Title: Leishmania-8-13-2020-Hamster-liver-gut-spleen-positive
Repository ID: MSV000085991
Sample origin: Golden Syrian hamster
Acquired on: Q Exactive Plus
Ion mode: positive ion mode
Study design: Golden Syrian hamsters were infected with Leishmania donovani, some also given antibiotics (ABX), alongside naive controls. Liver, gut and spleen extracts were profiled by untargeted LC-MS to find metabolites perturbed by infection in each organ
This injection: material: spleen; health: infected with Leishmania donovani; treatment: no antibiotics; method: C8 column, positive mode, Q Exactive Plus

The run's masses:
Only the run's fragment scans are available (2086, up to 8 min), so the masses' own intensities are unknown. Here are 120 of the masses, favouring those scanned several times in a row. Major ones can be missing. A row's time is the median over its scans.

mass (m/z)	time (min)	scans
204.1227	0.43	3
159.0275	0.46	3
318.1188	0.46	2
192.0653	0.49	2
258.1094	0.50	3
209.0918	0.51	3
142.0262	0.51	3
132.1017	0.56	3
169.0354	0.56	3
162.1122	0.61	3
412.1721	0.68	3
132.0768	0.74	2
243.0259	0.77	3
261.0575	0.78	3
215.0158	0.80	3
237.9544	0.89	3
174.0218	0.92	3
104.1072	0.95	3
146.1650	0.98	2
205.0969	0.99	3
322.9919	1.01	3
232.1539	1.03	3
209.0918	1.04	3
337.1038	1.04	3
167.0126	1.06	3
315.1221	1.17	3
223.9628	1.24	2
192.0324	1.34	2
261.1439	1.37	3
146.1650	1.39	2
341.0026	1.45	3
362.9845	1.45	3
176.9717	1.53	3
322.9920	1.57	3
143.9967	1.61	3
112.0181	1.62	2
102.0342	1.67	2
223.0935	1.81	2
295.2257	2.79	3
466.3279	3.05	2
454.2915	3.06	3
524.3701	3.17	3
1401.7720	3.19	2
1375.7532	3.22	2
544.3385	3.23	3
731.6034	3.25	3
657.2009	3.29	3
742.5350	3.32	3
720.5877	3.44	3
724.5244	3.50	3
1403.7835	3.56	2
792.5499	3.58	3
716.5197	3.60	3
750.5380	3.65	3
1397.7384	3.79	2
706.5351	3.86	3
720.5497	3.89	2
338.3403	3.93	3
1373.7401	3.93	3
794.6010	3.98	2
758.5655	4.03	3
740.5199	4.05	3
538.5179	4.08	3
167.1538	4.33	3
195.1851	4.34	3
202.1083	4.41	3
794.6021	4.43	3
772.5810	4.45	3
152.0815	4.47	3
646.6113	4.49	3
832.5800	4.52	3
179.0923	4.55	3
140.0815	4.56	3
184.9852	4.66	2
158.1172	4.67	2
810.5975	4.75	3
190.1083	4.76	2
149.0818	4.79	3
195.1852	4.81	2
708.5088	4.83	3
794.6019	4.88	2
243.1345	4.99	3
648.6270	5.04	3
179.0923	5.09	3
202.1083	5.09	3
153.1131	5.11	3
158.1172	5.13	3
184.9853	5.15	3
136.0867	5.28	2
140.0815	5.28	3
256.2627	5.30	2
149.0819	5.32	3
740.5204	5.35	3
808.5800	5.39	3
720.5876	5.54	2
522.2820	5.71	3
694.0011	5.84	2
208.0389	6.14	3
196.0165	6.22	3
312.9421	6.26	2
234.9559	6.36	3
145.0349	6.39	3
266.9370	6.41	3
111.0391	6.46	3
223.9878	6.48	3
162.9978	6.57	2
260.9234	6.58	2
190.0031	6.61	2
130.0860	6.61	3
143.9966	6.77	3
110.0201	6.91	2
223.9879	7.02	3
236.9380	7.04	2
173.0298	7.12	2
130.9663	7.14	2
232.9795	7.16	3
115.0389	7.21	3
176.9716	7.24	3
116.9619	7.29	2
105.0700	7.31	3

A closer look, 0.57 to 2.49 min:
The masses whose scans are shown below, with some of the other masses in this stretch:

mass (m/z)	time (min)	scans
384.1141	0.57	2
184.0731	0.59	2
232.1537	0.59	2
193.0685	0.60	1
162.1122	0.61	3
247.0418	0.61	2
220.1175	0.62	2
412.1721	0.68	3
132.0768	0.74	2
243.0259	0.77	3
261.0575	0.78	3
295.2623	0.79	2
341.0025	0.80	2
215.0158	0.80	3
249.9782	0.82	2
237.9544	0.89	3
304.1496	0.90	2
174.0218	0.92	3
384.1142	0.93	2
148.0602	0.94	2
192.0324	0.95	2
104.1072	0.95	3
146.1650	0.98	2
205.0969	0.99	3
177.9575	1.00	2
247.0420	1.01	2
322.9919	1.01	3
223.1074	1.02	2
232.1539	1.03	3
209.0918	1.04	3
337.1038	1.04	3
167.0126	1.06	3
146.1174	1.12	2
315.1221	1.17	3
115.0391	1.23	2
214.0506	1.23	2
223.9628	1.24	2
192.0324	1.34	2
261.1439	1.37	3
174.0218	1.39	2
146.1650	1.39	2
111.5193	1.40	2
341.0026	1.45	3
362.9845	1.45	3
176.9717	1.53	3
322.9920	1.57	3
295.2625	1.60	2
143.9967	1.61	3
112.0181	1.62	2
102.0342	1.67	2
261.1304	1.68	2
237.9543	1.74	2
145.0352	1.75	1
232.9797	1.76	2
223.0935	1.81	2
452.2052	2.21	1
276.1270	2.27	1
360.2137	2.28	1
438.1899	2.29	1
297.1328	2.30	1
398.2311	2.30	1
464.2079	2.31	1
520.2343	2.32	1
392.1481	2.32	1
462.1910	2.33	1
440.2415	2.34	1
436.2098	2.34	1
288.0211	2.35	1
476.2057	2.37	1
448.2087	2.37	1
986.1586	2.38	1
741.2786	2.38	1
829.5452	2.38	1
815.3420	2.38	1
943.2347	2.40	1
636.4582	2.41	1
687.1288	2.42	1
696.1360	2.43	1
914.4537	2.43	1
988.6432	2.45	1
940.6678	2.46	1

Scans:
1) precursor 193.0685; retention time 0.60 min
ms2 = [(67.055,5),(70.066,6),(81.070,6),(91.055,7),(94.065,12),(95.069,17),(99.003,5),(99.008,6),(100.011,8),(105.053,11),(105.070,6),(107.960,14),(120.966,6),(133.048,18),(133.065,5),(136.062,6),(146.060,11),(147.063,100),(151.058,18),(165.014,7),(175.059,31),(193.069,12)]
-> Ion formula C10H10NO3+; adduct and structure open. What was isolated is the M+1 isotope of that ion.

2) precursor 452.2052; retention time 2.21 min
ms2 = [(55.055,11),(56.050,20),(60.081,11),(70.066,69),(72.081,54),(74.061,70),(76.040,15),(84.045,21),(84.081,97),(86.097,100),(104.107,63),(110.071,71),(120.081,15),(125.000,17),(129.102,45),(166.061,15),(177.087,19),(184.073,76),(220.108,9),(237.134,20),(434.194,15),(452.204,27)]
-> Fragments with one fitting formula: 120.081 C8H10N+, 110.071 C5H8N3+, 104.107 C5H14NO+, 86.097 C5H12N+, 84.081 C5H10N+, 84.045 C4H6NO+, 76.040 C2H6NO2+, 74.061 C3H8NO+, 72.081 C4H10N+, 70.066 C4H8N+, 60.081 C3H10N+, 56.050 C3H6N+, 55.055 C4H7+. Often a marker: 120.081 (phenylalanine immonium), 110.071 (histidine immonium), 104.107 (choline); isomers are possible.

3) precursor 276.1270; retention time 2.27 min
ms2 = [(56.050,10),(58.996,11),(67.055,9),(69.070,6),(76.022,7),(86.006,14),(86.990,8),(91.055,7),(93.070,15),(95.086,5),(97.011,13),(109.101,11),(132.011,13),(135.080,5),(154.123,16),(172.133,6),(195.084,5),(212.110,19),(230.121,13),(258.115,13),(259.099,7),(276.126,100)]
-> Tentatively 2-(7-carboxyheptyl)-1,3-thiazolidine-4-carboxylic acid, O=C(O)CCCCCCCC1NC(C(=O)O)CS1 (C12H21NO4S, [M+H]+). (p = 0.68).
Candidates for C12H21NO4S [M+H]+, with the chance of each: 2-(7-carboxyheptyl)-1,3-thiazolidine-4-carboxylic acid, O=C(O)CCCCCCCC1NC(C(=O)O)CS1, p=0.68; not listed, p=0.32
Fragment ions: m/z 56.050 C3H6N+; m/z 58.996 C2H3S+; m/z 67.055 C5H7+; m/z 69.070 C5H9+; m/z 76.022 C2H6NS+; m/z 86.006 C3H4NS+; m/z 86.990 C3H3OS+; m/z 91.055 C7H7+; m/z 93.070 C7H9+; m/z 95.086 C7H11+; m/z 97.011 C5H5S+; m/z 109.101 C8H13+; m/z 132.011 C4H6NO2S+; m/z 135.080 C9H11O+; m/z 154.123 C9H16NO+; m/z 172.133 C9H18NO2+; m/z 195.084 C11H15OS+; m/z 212.110 C11H18NOS+ (CH2O2 + H2O lost); m/z 230.121 C11H20NO2S+ (CH2O2 lost); m/z 258.115 C12H20NO3S+ (H2O lost); m/z 259.099 C12H19O4S+ (NH3 lost); m/z 276.126 C12H22NO4S+ precursor

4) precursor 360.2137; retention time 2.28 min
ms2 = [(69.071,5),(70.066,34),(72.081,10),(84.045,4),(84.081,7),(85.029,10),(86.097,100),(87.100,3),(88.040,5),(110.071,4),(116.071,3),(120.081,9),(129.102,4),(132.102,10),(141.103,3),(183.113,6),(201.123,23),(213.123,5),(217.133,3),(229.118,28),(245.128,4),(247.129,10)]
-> Ion C16H30N3O6+, likely [M+H]+ of C16H29N3O6; structure open. (p = 0.98).
Candidates for C16H29N3O6 [M+H]+, with the chance of each: Ile-Asp-Ile, CCC(C)C(N)C(=O)NC(CC(=O)O)C(=O)NC(C(=O)O)C(C)CC, p=0.13; Leu-Asp-Ile, CCC(C)C(NC(=O)C(CC(=O)O)NC(=O)C(N)CC(C)C)C(=O)O, p=0.08; Ile-Asp-Leu, CCC(C)C(N)C(=O)NC(CC(=O)O)C(=O)NC(CC(C)C)C(=O)O, p=0.06; Leu-Asp-Leu, CC(C)CC(N)C(=O)NC(CC(=O)O)C(=O)NC(CC(C)C)C(=O)O, p=0.06; not listed, p=0.67
Fragment ions: m/z 69.071 C5H9+; m/z 70.066 C4H8N+; m/z 72.081 C4H10N+; m/z 84.081 C5H10N+; m/z 85.029 C4H5O2+; m/z 86.097 C5H12N+; m/z 88.040 C3H6NO2+; m/z 110.071 C5H8N3+; m/z 120.081 C8H10N+; m/z 132.102 C6H14NO2+; m/z 183.113 C9H15N2O2+; m/z 201.123 C9H17N2O3+; m/z 213.123 C10H17N2O3+; m/z 229.118 C10H17N2O4+; m/z 245.128 C14H17N2O2+; m/z 247.129 C10H19N2O5+

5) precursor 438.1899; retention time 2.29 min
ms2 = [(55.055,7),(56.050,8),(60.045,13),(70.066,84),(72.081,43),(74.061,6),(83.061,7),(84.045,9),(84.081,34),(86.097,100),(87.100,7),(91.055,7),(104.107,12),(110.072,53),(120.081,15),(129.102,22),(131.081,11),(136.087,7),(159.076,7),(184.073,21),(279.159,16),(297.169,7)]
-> Best ion formula, uncertain: C18H33NO9P+. This scan alone may not settle the call. (p = 0.71).
Fragment ions: m/z 55.055 C4H7+; m/z 56.050 C3H6N+; m/z 60.045 C2H6NO+; m/z 70.066 C4H8N+; m/z 72.081 C4H10N+; m/z 74.061 C3H8NO+; m/z 84.045 C4H6NO+; m/z 84.081 C5H10N+; m/z 86.097 C5H12N+; m/z 91.055 C7H7+; m/z 104.107 C5H14NO+; m/z 120.081 C8H10N+; m/z 184.073 C5H15NO4P+; m/z 279.159 C16H23O4+

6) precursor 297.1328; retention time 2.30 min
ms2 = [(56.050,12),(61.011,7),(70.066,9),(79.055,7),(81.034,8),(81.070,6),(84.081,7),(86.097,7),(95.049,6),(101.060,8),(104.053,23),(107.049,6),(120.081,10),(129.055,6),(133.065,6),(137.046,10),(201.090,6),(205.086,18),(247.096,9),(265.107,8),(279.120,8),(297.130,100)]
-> Fragments with one fitting formula: 120.081 C8H10N+, 101.060 C5H9O2+, 86.097 C5H12N+, 84.081 C5H10N+, 81.070 C6H9+, 81.034 C5H5O+, 79.055 C6H7+, 70.066 C4H8N+, 56.050 C3H6N+. Often a marker: 120.081 (phenylalanine immonium), 86.097 (leucine or isoleucine immonium), 84.081 (lysine or pipecolate immonium); isomers are possible.

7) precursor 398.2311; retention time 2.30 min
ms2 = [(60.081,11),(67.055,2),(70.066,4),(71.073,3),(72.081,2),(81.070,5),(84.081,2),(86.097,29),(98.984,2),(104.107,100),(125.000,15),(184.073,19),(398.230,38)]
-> Likely the lipid LPC 9:0 (C17H36NO7P, [M+H]+). (p = 0.73).
Fragment ions: m/z 60.081 C3H10N+; m/z 81.070 C6H9+; m/z 86.097 C5H12N+; m/z 104.107 C5H14NO+; m/z 125.000 C2H6O4P+; m/z 184.073 C5H15NO4P+; m/z 398.230 C17H37NO7P+ precursor

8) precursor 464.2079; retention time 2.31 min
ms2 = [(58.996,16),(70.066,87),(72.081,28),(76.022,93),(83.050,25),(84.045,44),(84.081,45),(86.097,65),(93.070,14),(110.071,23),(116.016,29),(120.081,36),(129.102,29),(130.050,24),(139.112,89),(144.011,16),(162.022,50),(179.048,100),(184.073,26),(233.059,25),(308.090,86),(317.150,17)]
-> Likely 4-hydroxynonenal glutathione, CCCCCC(O)C(CC=O)SCC(NC(=O)CCC(N)C(=O)O)C(=O)NCC(=O)O or a close isomer (C19H33N3O8S, [M+H]+). (p = 0.84).
Fragment ions: m/z 58.996 C2H3S+; m/z 70.066 C4H8N+; m/z 72.081 C4H10N+; m/z 76.022 C2H6NS+; m/z 83.050 C5H7O+; m/z 84.045 C4H6NO+; m/z 84.081 C5H10N+; m/z 86.097 C5H12N+; m/z 93.070 C7H9+; m/z 110.071 C5H8N3+; m/z 116.016 C4H6NOS+; m/z 120.081 C8H10N+; m/z 129.102 C6H13N2O+; m/z 130.050 C5H8NO3+; m/z 139.112 C9H15O+; m/z 144.011 C5H6NO2S+; m/z 162.022 C5H8NO3S+; m/z 179.048 C5H11N2O3S+; m/z 308.090 C10H18N3O6S+; m/z 317.150 C17H21N2O4+

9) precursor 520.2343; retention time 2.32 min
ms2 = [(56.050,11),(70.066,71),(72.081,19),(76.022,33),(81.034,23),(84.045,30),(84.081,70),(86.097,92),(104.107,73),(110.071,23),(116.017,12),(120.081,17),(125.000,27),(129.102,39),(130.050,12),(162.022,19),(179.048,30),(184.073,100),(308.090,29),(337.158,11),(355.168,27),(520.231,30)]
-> Fragments with one fitting formula: 130.050 C5H8NO3+, 120.081 C8H10N+, 110.071 C5H8N3+, 104.107 C5H14NO+, 86.097 C5H12N+, 84.081 C5H10N+, 84.045 C4H6NO+, 81.034 C5H5O+, 72.081 C4H10N+, 70.066 C4H8N+, 56.050 C3H6N+. Often a marker: 120.081 (phenylalanine immonium), 110.071 (histidine immonium), 104.107 (choline); isomers are possible.

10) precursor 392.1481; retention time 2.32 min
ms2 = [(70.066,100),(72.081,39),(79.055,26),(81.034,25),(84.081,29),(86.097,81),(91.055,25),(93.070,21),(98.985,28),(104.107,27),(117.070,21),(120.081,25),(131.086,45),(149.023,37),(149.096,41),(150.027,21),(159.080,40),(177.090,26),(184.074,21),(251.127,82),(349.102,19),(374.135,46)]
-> Fragments with one fitting formula: 131.086 C10H11+, 120.081 C8H10N+, 117.070 C9H9+, 104.107 C5H14NO+, 93.070 C7H9+, 91.055 C7H7+, 86.097 C5H12N+, 84.081 C5H10N+, 81.034 C5H5O+, 79.055 C6H7+, 72.081 C4H10N+, 70.066 C4H8N+. Often a marker: 120.081 (phenylalanine immonium), 104.107 (choline), 91.055 (benzyl or tropylium); isomers are possible. Candidate ion formulas, none certain: C15H26N3O7S+, score 0.28.

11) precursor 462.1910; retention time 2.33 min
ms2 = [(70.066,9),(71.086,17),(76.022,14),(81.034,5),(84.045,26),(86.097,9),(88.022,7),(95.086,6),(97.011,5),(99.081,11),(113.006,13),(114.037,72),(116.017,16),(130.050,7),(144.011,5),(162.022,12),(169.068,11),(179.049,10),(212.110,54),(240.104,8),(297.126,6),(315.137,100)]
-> Best ion formula, uncertain: C19H32N3O8S+. (p = 0.66).
Fragment ions: m/z 70.066 C4H8N+; m/z 71.086 C5H11+; m/z 76.022 C2H6NS+; m/z 81.034 C5H5O+; m/z 84.045 C4H6NO+; m/z 86.097 C5H12N+; m/z 88.022 C3H6NS+; m/z 95.086 C7H11+; m/z 97.011 C5H5S+; m/z 99.081 C6H11O+; m/z 113.006 C5H5OS+; m/z 114.037 C5H8NS+; m/z 116.017 C4H6NOS+; m/z 130.050 C5H8NO3+; m/z 144.011 C5H6NO2S+; m/z 162.022 C5H8NO3S+; m/z 169.068 C9H13OS+; m/z 179.049 C5H11N2O3S+; m/z 212.110 C11H18NOS+; m/z 297.126 C14H21N2O3S+; m/z 315.137 C14H23N2O4S+

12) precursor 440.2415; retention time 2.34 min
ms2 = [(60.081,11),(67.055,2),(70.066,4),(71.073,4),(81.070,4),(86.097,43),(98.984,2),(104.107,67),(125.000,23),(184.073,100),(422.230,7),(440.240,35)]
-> A weak lead: PC 11:0, C19H38NO8P, [M+H]+. (p = 0.95).
Fragment ions: m/z 60.081 C3H10N+; m/z 86.097 C5H12N+; m/z 104.107 C5H14NO+; m/z 125.000 C2H6O4P+; m/z 184.073 C5H15NO4P+; m/z 422.230 C19H37NO7P+ (H2O lost); m/z 440.240 C19H39NO8P+ precursor

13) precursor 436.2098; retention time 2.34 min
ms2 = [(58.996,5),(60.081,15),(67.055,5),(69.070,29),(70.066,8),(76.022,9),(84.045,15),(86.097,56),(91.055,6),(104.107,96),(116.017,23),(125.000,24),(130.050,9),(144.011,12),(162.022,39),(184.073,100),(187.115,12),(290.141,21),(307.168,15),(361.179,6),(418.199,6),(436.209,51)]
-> Neutral losses: C5H7NO3 to 307.168. Fragments with one fitting formula: 130.050 C5H8NO3+, 104.107 C5H14NO+, 91.055 C7H7+, 86.097 C5H12N+, 84.045 C4H6NO+, 70.066 C4H8N+, 69.070 C5H9+, 60.081 C3H10N+. Often a marker: 104.107 (choline); isomers are possible. Candidate ion formulas, none certain: C18H34N3O7S+, score 0.46.

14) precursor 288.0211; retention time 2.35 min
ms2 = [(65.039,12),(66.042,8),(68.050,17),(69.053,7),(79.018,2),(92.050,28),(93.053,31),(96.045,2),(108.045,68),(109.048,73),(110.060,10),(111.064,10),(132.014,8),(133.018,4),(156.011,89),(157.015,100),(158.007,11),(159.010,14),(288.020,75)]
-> Best ion formula, uncertain: C10H11ClN3O3S+. This scan alone may not settle the call. (p = 0.84).
Fragment ions: m/z 65.039 C5H5+; m/z 68.050 C4H6N+; m/z 92.050 C6H6N+; m/z 108.045 C6H6NO+; m/z 110.060 C6H8NO+; m/z 133.018 C4H6ClN2O+; m/z 156.011 C6H6NO2S+; m/z 159.010 C4H5N3O2S+•; m/z 288.020 C10H11ClN3O3S+ precursor

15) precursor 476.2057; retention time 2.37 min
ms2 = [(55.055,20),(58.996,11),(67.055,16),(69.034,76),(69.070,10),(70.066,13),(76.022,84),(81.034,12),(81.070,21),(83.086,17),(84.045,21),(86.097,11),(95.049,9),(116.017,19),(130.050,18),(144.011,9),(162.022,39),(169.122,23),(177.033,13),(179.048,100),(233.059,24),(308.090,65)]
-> Best ion formula, uncertain: C20H34N3O8S+. (p = 0.69).
Candidates for C20H33N3O8S [M+H]+, with the chance of each: CCCCCC1OC1C(CC=O)SCC(NC(=O)CCC(N)C(=O)O)C(=O)NCC(=O)O (in silico), p=0.07; CCCCCC(O)C(C=CC=O)SCC(NC(=O)CCC(N)C(=O)O)C(=O)NCC(=O)O (in silico), p=0.04; not listed, p=0.89
Fragment ions: m/z 55.055 C4H7+; m/z 58.996 C2H3S+; m/z 67.055 C5H7+; m/z 69.034 C4H5O+; m/z 69.070 C5H9+; m/z 70.066 C4H8N+; m/z 76.022 C2H6NS+; m/z 81.034 C5H5O+; m/z 81.070 C6H9+; m/z 83.086 C6H11+; m/z 84.045 C4H6NO+; m/z 86.097 C5H12N+; m/z 95.049 C6H7O+; m/z 116.017 C4H6NOS+; m/z 130.050 C5H8NO3+; m/z 144.011 C5H6NO2S+; m/z 162.022 C5H8NO3S+; m/z 169.122 C10H17O2+; m/z 177.033 C5H9N2O3S+; m/z 179.048 C5H11N2O3S+; m/z 308.090 C10H18N3O6S+

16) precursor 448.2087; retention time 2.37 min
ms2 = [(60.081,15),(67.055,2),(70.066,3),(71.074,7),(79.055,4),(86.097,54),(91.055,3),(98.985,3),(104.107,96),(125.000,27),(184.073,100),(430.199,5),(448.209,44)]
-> Candidate ion formulas, none certain: C20H35NO8P+, score 0.82. The first would be C20H34NO8P as [M+H]+. Under C20H35NO8P+: fragments: 430.199 C20H33NO7P+, 184.073 C5H15NO4P+, 125.000 C2H6O4P+, 104.107 C5H14NO+, 86.097 C5H12N+, 60.081 C3H10N+.

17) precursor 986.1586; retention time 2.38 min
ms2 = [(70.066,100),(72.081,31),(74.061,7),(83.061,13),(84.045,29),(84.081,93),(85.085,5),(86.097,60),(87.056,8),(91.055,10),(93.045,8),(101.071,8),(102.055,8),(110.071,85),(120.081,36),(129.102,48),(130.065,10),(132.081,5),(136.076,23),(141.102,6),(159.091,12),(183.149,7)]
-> Fragments with one fitting formula: 159.091 C10H11N2+, 132.081 C9H10N+, 130.065 C9H8N+, 120.081 C8H10N+, 110.071 C5H8N3+, 102.055 C4H8NO2+, 101.071 C4H9N2O+, 93.045 C5H5N2+, 91.055 C7H7+, 87.056 C3H7N2O+, 86.097 C5H12N+, 84.081 C5H10N+, 84.045 C4H6NO+, 83.061 C4H7N2+, 74.061 C3H8NO+, 72.081 C4H10N+, 70.066 C4H8N+. Often a marker: 120.081 (phenylalanine immonium), 110.071 (histidine immonium), 86.097 (leucine or isoleucine immonium); isomers are possible.

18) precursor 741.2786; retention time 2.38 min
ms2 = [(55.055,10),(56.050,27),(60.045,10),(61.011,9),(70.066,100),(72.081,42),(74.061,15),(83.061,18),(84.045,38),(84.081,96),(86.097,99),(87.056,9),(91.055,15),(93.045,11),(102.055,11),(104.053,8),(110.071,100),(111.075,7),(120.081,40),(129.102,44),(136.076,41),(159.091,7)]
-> Fragments with one fitting formula: 159.091 C10H11N2+, 120.081 C8H10N+, 110.071 C5H8N3+, 102.055 C4H8NO2+, 93.045 C5H5N2+, 91.055 C7H7+, 87.056 C3H7N2O+, 86.097 C5H12N+, 84.081 C5H10N+, 84.045 C4H6NO+, 83.061 C4H7N2+, 74.061 C3H8NO+, 72.081 C4H10N+, 70.066 C4H8N+, 60.045 C2H6NO+, 56.050 C3H6N+, 55.055 C4H7+. Often a marker: 120.081 (phenylalanine immonium), 110.071 (histidine immonium), 91.055 (benzyl or tropylium); isomers are possible.

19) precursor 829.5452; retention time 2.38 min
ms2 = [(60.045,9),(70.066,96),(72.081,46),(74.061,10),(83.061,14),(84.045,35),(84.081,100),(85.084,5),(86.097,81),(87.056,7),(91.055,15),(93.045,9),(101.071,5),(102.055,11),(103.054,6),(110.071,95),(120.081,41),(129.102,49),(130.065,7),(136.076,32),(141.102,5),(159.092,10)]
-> Fragments with one fitting formula: 159.092 C10H11N2+, 130.065 C9H8N+, 120.081 C8H10N+, 110.071 C5H8N3+, 103.054 C8H7+, 102.055 C4H8NO2+, 101.071 C4H9N2O+, 93.045 C5H5N2+, 91.055 C7H7+, 87.056 C3H7N2O+, 86.097 C5H12N+, 84.081 C5H10N+, 84.045 C4H6NO+, 83.061 C4H7N2+, 74.061 C3H8NO+, 72.081 C4H10N+, 70.066 C4H8N+, 60.045 C2H6NO+. Often a marker: 120.081 (phenylalanine immonium), 110.071 (histidine immonium), 86.097 (leucine or isoleucine immonium); isomers are possible.

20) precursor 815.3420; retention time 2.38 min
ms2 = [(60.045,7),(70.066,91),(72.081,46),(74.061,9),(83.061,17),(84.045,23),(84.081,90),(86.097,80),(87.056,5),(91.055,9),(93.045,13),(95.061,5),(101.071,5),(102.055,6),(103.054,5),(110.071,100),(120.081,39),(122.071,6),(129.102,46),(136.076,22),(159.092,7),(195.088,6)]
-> Fragments with one fitting formula: 159.092 C10H11N2+, 122.071 C6H8N3+, 120.081 C8H10N+, 110.071 C5H8N3+, 103.054 C8H7+, 102.055 C4H8NO2+, 101.071 C4H9N2O+, 95.061 C5H7N2+, 93.045 C5H5N2+, 91.055 C7H7+, 87.056 C3H7N2O+, 86.097 C5H12N+, 84.081 C5H10N+, 84.045 C4H6NO+, 83.061 C4H7N2+, 74.061 C3H8NO+, 72.081 C4H10N+, 70.066 C4H8N+, 60.045 C2H6NO+. Often a marker: 120.081 (phenylalanine immonium), 110.071 (histidine immonium), 86.097 (leucine or isoleucine immonium); isomers are possible.

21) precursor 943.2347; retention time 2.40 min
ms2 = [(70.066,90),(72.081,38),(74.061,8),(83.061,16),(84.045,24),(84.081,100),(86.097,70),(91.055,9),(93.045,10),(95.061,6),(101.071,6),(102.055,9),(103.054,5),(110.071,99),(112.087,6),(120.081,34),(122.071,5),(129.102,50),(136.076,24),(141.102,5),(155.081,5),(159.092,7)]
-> Fragments with one fitting formula: 159.092 C10H11N2+, 136.076 C8H10NO+, 122.071 C6H8N3+, 120.081 C8H10N+, 112.087 C5H10N3+, 110.071 C5H8N3+, 102.055 C4H8NO2+, 101.071 C4H9N2O+, 95.061 C5H7N2+, 93.045 C5H5N2+, 91.055 C7H7+, 86.097 C5H12N+, 84.081 C5H10N+, 84.045 C4H6NO+, 83.061 C4H7N2+, 74.061 C3H8NO+, 72.081 C4H10N+, 70.066 C4H8N+. Often a marker: 136.076 (tyrosine immonium), 120.081 (phenylalanine immonium), 110.071 (histidine immonium); isomers are possible.

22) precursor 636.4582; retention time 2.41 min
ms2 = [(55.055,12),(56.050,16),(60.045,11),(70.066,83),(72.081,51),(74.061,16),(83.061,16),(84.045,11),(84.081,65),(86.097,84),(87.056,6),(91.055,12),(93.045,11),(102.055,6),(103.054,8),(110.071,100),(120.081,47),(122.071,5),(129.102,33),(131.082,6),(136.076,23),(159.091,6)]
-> Fragments with one fitting formula: 159.091 C10H11N2+, 131.082 C5H11N2O2+, 122.071 C6H8N3+, 120.081 C8H10N+, 110.071 C5H8N3+, 103.054 C8H7+, 102.055 C4H8NO2+, 93.045 C5H5N2+, 91.055 C7H7+, 87.056 C3H7N2O+, 86.097 C5H12N+, 84.081 C5H10N+, 84.045 C4H6NO+, 83.061 C4H7N2+, 74.061 C3H8NO+, 72.081 C4H10N+, 70.066 C4H8N+, 60.045 C2H6NO+, 56.050 C3H6N+, 55.055 C4H7+. Often a marker: 120.081 (phenylalanine immonium), 110.071 (histidine immonium), 86.097 (leucine or isoleucine immonium); isomers are possible. Candidate ion formulas, none certain: C35H62N3O7+, score 0.09.

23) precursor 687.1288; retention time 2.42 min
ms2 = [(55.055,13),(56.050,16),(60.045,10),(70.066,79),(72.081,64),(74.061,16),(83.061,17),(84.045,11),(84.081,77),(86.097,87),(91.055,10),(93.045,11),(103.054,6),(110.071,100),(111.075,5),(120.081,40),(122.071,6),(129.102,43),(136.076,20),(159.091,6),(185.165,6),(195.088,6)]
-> Fragments with one fitting formula: 159.091 C10H11N2+, 122.071 C6H8N3+, 120.081 C8H10N+, 110.071 C5H8N3+, 103.054 C8H7+, 93.045 C5H5N2+, 91.055 C7H7+, 86.097 C5H12N+, 84.081 C5H10N+, 84.045 C4H6NO+, 83.061 C4H7N2+, 74.061 C3H8NO+, 72.081 C4H10N+, 70.066 C4H8N+, 60.045 C2H6NO+, 56.050 C3H6N+, 55.055 C4H7+. Often a marker: 120.081 (phenylalanine immonium), 110.071 (histidine immonium), 86.097 (leucine or isoleucine immonium); isomers are possible.

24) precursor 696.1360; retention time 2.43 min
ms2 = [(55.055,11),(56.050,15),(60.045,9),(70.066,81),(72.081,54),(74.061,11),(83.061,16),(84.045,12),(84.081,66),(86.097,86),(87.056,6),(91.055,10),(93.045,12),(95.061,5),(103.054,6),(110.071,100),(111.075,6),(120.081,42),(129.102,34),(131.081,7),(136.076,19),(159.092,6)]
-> Fragments with one fitting formula: 159.092 C10H11N2+, 131.081 C5H11N2O2+, 120.081 C8H10N+, 110.071 C5H8N3+, 103.054 C8H7+, 95.061 C5H7N2+, 93.045 C5H5N2+, 91.055 C7H7+, 87.056 C3H7N2O+, 86.097 C5H12N+, 84.081 C5H10N+, 84.045 C4H6NO+, 83.061 C4H7N2+, 74.061 C3H8NO+, 72.081 C4H10N+, 70.066 C4H8N+, 60.045 C2H6NO+, 56.050 C3H6N+, 55.055 C4H7+. Often a marker: 120.081 (phenylalanine immonium), 110.071 (histidine immonium), 86.097 (leucine or isoleucine immonium); isomers are possible.

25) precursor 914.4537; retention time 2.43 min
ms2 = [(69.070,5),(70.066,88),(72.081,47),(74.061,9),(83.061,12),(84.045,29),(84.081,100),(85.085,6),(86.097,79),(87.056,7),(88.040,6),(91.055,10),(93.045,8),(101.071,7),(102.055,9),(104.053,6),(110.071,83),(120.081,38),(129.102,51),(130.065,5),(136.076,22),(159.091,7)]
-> Fragments with one fitting formula: 159.091 C10H11N2+, 130.065 C9H8N+, 120.081 C8H10N+, 110.071 C5H8N3+, 102.055 C4H8NO2+, 101.071 C4H9N2O+, 93.045 C5H5N2+, 91.055 C7H7+, 88.040 C3H6NO2+, 87.056 C3H7N2O+, 86.097 C5H12N+, 84.081 C5H10N+, 84.045 C4H6NO+, 83.061 C4H7N2+, 74.061 C3H8NO+, 72.081 C4H10N+, 70.066 C4H8N+, 69.070 C5H9+. Often a marker: 120.081 (phenylalanine immonium), 110.071 (histidine immonium), 86.097 (leucine or isoleucine immonium); isomers are possible.

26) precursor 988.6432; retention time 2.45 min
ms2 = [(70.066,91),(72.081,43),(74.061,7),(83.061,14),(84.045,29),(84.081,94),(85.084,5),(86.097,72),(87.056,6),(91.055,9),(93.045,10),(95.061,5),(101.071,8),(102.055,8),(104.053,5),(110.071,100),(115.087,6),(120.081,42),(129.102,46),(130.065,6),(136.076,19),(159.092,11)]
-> Fragments with one fitting formula: 159.092 C10H11N2+, 130.065 C9H8N+, 120.081 C8H10N+, 115.087 C5H11N2O+, 110.071 C5H8N3+, 102.055 C4H8NO2+, 101.071 C4H9N2O+, 95.061 C5H7N2+, 93.045 C5H5N2+, 91.055 C7H7+, 87.056 C3H7N2O+, 86.097 C5H12N+, 84.081 C5H10N+, 84.045 C4H6NO+, 83.061 C4H7N2+, 74.061 C3H8NO+, 72.081 C4H10N+, 70.066 C4H8N+. Often a marker: 120.081 (phenylalanine immonium), 110.071 (histidine immonium), 86.097 (leucine or isoleucine immonium); isomers are possible.

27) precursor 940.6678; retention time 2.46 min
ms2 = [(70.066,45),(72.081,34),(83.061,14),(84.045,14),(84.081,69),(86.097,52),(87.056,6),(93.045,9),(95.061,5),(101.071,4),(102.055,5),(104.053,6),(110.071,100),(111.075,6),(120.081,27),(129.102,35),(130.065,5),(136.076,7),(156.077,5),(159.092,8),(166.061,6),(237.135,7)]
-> Fragments with one fitting formula: 159.092 C10H11N2+, 156.077 C6H10N3O2+, 120.081 C8H10N+, 110.071 C5H8N3+, 95.061 C5H7N2+, 93.045 C5H5N2+, 87.056 C3H7N2O+, 86.097 C5H12N+, 84.081 C5H10N+, 84.045 C4H6NO+, 83.061 C4H7N2+, 72.081 C4H10N+, 70.066 C4H8N+. Often a marker: 120.081 (phenylalanine immonium), 110.071 (histidine immonium), 86.097 (leucine or isoleucine immonium); isomers are possible.

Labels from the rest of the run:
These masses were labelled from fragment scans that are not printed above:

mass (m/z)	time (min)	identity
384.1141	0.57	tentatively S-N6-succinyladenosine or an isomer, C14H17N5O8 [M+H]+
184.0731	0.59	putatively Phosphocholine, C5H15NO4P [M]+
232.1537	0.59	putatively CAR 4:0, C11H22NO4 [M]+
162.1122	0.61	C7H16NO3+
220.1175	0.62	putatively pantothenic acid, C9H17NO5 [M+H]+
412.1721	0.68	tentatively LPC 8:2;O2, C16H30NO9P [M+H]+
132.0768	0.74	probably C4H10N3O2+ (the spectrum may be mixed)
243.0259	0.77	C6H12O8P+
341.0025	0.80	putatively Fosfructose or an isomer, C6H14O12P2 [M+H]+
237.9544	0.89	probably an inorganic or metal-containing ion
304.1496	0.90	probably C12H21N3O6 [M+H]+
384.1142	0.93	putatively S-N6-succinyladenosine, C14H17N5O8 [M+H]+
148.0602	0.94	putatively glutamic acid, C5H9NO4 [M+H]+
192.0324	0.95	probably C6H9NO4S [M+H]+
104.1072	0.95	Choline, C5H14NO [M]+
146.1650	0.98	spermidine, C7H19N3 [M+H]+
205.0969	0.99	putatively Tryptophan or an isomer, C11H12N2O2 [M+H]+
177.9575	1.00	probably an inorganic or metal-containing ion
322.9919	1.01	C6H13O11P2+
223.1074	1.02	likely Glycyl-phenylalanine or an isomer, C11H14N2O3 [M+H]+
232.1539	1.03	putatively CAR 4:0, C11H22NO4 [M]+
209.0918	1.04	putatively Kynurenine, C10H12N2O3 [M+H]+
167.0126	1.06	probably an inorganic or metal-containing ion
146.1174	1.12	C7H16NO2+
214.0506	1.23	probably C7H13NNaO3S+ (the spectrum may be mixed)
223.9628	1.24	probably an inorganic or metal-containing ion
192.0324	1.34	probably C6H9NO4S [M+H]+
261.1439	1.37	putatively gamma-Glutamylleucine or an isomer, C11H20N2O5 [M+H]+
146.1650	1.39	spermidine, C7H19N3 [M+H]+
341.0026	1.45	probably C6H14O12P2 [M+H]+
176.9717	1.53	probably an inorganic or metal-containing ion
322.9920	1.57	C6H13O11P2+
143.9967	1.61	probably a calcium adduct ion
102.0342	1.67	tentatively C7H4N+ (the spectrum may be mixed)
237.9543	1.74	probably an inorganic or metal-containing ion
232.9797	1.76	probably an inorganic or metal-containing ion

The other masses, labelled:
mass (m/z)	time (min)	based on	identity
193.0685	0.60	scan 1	perhaps an isotope peak of C10H10NO3+
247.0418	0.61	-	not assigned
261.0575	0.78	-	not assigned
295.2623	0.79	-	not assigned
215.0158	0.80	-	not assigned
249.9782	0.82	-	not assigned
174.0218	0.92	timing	probably [M+H-H2O]+ of the molecule that gives 192.0324 (C6H9NO4S)
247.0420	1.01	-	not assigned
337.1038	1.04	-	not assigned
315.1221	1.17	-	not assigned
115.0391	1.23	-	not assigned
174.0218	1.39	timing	probably [M+H-H2O]+ of the molecule that gives 192.0324 (C6H9NO4S)
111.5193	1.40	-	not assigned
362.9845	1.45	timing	probably [M+Na]+ of the molecule that gives 341.0026 (C6H14O12P2)
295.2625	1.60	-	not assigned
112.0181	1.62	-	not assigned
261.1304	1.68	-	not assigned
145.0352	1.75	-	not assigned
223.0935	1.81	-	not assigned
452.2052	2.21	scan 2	not assigned
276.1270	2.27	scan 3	tentatively 2-(7-carboxyheptyl)-1,3-thiazolidine-4-carboxylic acid, C12H21NO4S [M+H]+
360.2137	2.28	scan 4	probably C16H29N3O6 [M+H]+
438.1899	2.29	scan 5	tentatively C18H33NO9P+
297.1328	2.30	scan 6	not assigned
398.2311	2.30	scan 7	likely LPC 9:0, C17H36NO7P [M+H]+, often an added standard
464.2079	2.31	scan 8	likely 4-hydroxynonenal glutathione or an isomer, C19H33N3O8S [M+H]+
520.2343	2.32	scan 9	not assigned
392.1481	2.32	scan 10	not assigned
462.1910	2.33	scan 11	tentatively C19H32N3O8S+
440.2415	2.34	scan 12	tentatively PC 11:0, C19H38NO8P [M+H]+
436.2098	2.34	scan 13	not assigned
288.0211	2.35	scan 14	tentatively C10H11ClN3O3S+
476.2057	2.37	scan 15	tentatively C20H34N3O8S+
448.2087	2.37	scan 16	not assigned
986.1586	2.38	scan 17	not assigned
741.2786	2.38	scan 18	not assigned
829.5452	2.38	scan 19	not assigned
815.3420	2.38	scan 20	not assigned
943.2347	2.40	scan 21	not assigned
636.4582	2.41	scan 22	not assigned
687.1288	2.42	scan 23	not assigned
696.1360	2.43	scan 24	not assigned
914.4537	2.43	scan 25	not assigned
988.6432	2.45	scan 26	not assigned
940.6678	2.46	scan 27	not assigned

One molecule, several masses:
- At 0.95 min, 2 masses probably come from one molecule, C6H9NO4S: 192.0324 [M+H]+ and 174.0218 [M+H-H2O]+.
- At 1.34 min, 2 masses probably come from one molecule, C6H9NO4S: 192.0324 [M+H]+ and 174.0218 [M+H-H2O]+.
- At 1.45 min, 2 masses probably come from one molecule, C6H14O12P2: 341.0026 [M+H]+ and 362.9845 [M+Na]+.